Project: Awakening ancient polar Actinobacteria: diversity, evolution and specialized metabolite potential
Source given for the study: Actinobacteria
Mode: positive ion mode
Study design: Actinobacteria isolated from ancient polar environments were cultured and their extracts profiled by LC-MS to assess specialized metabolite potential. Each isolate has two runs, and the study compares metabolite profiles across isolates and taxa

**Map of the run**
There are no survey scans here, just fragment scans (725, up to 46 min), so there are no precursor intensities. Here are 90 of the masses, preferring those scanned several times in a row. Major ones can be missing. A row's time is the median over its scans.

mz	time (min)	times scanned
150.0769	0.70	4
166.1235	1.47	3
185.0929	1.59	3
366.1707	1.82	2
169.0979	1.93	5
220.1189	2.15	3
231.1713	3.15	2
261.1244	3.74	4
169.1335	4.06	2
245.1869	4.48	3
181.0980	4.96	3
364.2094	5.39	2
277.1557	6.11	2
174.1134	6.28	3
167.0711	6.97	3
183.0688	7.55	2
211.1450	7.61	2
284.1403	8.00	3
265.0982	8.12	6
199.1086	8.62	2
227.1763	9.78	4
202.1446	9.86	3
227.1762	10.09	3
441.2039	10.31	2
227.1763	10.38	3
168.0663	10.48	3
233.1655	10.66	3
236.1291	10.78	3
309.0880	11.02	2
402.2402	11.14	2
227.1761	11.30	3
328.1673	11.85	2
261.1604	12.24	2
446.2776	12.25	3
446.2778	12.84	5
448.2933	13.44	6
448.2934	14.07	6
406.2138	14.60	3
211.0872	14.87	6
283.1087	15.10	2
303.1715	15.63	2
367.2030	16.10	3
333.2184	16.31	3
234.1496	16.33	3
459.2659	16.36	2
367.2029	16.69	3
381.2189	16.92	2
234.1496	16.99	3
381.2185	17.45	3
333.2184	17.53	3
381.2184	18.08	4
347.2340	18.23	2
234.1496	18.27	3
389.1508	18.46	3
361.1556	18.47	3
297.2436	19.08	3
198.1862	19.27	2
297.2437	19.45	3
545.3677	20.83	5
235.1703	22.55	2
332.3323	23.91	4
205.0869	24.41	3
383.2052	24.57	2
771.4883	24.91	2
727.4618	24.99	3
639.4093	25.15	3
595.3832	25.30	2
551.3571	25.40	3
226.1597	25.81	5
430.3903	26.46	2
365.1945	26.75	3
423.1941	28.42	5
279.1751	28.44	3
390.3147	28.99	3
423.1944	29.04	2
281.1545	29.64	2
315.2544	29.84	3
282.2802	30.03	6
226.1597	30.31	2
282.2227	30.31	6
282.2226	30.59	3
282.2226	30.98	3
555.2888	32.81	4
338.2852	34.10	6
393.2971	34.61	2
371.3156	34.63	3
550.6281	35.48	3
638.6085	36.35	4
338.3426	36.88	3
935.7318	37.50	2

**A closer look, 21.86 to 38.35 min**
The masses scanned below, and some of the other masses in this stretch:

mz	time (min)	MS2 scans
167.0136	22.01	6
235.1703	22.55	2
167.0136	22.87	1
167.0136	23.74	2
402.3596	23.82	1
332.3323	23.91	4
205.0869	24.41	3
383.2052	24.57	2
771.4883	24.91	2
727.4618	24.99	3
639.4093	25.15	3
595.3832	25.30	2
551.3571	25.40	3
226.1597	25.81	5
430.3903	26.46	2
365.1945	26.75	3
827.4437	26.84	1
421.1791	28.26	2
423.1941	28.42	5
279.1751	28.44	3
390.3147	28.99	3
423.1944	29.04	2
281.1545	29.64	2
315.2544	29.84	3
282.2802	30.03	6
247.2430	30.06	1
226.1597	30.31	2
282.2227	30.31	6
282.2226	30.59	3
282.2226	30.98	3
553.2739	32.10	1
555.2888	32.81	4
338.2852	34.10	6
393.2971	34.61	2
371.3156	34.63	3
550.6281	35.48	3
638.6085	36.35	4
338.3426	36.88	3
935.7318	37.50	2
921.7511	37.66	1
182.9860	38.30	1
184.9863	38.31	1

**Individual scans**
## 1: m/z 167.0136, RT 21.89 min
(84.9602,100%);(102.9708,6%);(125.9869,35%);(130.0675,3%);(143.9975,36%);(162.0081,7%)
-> Likely inorganic or metal-containing ion. (p = 0.80)

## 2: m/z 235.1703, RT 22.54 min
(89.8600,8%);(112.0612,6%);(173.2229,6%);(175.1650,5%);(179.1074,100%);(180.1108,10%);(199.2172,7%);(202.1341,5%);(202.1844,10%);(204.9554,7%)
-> Tentative composition C15H23O2+. (p = 0.85).
Peak assignments:
179.1074 = C11H15O2+ loss of C4H8

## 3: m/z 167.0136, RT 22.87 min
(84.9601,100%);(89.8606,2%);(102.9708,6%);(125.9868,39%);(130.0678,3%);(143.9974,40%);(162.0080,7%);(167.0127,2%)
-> Likely inorganic or metal-containing ion. (p = 0.80)

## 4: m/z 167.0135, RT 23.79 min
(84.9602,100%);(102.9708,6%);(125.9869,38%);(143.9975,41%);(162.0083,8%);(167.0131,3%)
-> Likely inorganic or metal-containing ion. (p = 0.80)

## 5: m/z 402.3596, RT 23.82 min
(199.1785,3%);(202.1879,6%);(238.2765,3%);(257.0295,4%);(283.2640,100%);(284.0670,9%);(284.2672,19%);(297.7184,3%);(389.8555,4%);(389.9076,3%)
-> Tentative composition C23H48NO4+. A better scan would help confirm this. (p = 0.82).
Peak assignments:
283.2640 = C18H35O2+

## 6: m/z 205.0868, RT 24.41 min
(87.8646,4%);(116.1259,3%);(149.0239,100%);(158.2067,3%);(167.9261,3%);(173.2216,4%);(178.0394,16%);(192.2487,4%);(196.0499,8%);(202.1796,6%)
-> The ion is C12H13O3+. (p = 0.94).
Peak assignments:
149.0239 = C8H5O3+ loss of C4H8

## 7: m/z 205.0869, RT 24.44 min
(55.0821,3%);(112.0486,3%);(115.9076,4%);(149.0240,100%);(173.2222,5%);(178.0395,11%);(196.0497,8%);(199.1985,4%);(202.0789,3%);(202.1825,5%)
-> The ion is C12H13O3+. (p = 0.94).
Peak assignments:
149.0240 = C8H5O3+ loss of C4H8

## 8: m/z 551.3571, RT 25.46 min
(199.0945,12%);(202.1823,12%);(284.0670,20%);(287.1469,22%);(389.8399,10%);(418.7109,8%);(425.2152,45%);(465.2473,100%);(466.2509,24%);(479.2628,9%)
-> Likely formula C29H52O8 ([M+Na]+, ion C29H52NaO8+). (p = 0.92).
Peak assignments:
199.0945 = C8H16NaO4+
287.1469 = C12H24NaO6+
425.2152 = C20H34NaO8+
465.2473 = C23H38NaO8+ loss of C6H14
479.2628 = C24H40NaO8+ loss of C5H12

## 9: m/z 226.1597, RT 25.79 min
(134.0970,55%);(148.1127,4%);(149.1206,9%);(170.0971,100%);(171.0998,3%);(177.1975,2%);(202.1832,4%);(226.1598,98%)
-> The ion is C16H20N+. (p = 1.00). Likely class: Benzene and substituted derivatives.
Peak assignments:
134.0970 = C9H12N+ loss of C7H8
148.1127 = C10H14N+ loss of C6H6
170.0971 = C12H12N+ loss of C4H8
226.1598 = C16H20N+ precursor

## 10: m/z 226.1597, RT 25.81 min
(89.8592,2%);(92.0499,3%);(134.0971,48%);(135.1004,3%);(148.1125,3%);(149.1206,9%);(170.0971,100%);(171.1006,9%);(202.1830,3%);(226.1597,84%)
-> The ion is C16H20N+. (p = 1.00). Likely class: Benzene and substituted derivatives.
Peak assignments:
134.0971 = C9H12N+ loss of C7H8
170.0971 = C12H12N+ loss of C4H8
226.1597 = C16H20N+ precursor

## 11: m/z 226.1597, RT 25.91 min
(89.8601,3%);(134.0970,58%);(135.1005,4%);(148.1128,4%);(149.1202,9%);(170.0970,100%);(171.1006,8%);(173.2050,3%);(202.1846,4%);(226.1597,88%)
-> The ion is C16H20N+. (p = 1.00).
Peak assignments:
134.0970 = C9H12N+ loss of C7H8
170.0970 = C12H12N+ loss of C4H8
226.1597 = C16H20N+ precursor

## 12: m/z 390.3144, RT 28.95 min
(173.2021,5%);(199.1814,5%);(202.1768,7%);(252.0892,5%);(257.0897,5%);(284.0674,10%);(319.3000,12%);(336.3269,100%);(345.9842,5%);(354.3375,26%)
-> Losses from the precursor: HCl to 354.3375. Low-mass fragments fit 173.2021 C10H25N2+. Formula: undetermined. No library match.

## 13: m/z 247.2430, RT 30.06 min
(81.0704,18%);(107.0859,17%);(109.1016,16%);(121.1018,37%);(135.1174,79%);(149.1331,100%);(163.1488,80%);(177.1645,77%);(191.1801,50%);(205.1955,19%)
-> The ion is C18H31+. May be an in-source fragment. (p = 1.00).
Peak assignments:
81.0704 = C6H9+
107.0859 = C8H11+
109.1016 = C8H13+
121.1018 = C9H13+
135.1174 = C10H15+
149.1331 = C11H17+ loss of C7H14
163.1488 = C12H19+ loss of C6H12
177.1645 = C13H21+ loss of C5H10
191.1801 = C14H23+ loss of C4H8
205.1955 = C15H25+ loss of C3H6

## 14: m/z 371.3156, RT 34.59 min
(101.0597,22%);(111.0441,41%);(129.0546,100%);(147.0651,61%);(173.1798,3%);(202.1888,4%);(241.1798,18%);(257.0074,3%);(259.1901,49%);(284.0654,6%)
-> [M+H]+ of C22H42O4. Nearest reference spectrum Di(2-ethylhexyl) adipate, CCC(CCCC)COC(=O)CCCCC(=O)OCC(CC)CCCC; the fit is partial, so an isomer is as likely.
Peak assignments:
101.0597 = C5H9O2+
111.0441 = C6H7O2+
129.0546 = C6H9O3+
147.0651 = C6H11O4+
241.1798 = C14H25O3+
259.1901 = C14H27O4+

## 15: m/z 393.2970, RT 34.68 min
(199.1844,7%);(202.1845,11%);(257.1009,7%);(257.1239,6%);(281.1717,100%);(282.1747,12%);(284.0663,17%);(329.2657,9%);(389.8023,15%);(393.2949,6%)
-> Appears at about the same time as scan 14, and together they fit one molecule, C22H42O4, as [M+H]+ there and [M+Na]+ here. Tentatively Di(2-ethylhexyl) adipate, CCCCC(CC)COC(=O)CCCCC(=O)OCC(CC)CCCC (C22H42O4, [M+Na]+). (p = 0.58). Likely class: Fatty Acyls. This ion alone may not settle the call.
Peak assignments:
281.1717 = C14H26NaO4+
393.2949 = C22H42NaO4+ precursor

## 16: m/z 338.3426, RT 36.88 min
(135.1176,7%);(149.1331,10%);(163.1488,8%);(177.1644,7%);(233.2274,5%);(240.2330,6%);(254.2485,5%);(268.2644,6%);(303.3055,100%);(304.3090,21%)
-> The ion is C22H44NO+. (p = 1.00).
Peak assignments:
135.1176 = C10H15+
149.1331 = C11H17+
163.1488 = C12H19+
177.1644 = C13H21+
240.2330 = C15H30NO+ loss of C7H14
254.2485 = C16H32NO+ loss of C6H12
268.2644 = C17H34NO+ loss of C5H10
303.3055 = C22H39+ loss of H2O + NH3

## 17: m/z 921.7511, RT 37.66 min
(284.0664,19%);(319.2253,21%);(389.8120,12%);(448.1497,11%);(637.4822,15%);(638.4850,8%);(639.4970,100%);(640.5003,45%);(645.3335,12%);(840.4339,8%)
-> Tentative composition C57H102NaO7+. This ion alone may not settle the call. (p = 0.62).
Peak assignments:
319.2253 = C18H32NaO3+
637.4822 = C39H66NaO5+

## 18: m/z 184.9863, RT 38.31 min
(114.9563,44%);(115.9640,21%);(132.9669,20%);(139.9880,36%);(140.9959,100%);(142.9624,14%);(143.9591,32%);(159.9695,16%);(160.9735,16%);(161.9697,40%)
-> Likely inorganic or metal-containing ion. (p = 0.80)

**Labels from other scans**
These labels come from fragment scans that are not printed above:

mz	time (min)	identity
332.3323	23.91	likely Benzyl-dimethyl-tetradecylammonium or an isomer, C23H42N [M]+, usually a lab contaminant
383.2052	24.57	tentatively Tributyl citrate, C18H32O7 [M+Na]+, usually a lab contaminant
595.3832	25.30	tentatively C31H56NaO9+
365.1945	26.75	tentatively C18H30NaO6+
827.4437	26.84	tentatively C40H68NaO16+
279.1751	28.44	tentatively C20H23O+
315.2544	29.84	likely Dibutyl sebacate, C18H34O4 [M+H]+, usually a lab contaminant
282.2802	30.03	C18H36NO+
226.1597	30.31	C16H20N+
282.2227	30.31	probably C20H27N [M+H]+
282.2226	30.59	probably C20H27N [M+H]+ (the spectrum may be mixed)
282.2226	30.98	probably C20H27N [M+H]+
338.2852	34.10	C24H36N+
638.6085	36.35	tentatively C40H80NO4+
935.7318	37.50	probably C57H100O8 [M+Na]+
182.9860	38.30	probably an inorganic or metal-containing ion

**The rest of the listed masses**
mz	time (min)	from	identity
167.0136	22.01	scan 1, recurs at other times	probably an inorganic or metal-containing ion (perhaps background, or a peak's tail)
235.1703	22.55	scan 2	tentatively C15H23O2+
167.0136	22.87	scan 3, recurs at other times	probably an inorganic or metal-containing ion (perhaps background, or a peak's tail)
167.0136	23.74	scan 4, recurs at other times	probably an inorganic or metal-containing ion (perhaps background, or a peak's tail)
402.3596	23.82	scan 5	tentatively C23H48NO4+
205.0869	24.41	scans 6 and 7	C12H13O3+
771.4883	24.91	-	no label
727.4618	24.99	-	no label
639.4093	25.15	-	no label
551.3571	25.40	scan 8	probably C29H52O8 [M+Na]+
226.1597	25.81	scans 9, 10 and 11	C16H20N+
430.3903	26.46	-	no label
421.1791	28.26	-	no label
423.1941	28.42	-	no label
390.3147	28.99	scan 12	no label
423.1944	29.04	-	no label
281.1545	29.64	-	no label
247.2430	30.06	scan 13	C18H31+
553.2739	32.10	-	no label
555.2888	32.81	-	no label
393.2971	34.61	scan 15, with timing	probably [M+Na]+ of the molecule that gives 371.3156 (tentatively Di(2-ethylhexyl) adipate or an isomer), usually a lab contaminant
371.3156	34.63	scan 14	tentatively Di(2-ethylhexyl) adipate or an isomer, C22H42O4 [M+H]+, usually a lab contaminant
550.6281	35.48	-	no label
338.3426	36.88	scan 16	C22H44NO+
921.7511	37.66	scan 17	tentatively C57H102NaO7+
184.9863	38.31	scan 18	probably an inorganic or metal-containing ion

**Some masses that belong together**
- At 34.63 min, 2 masses probably come from one molecule, tentatively Di(2-ethylhexyl) adipate or an isomer (C22H42O4), usually a lab contaminant: 371.3156 [M+H]+ and 393.2971 [M+Na]+.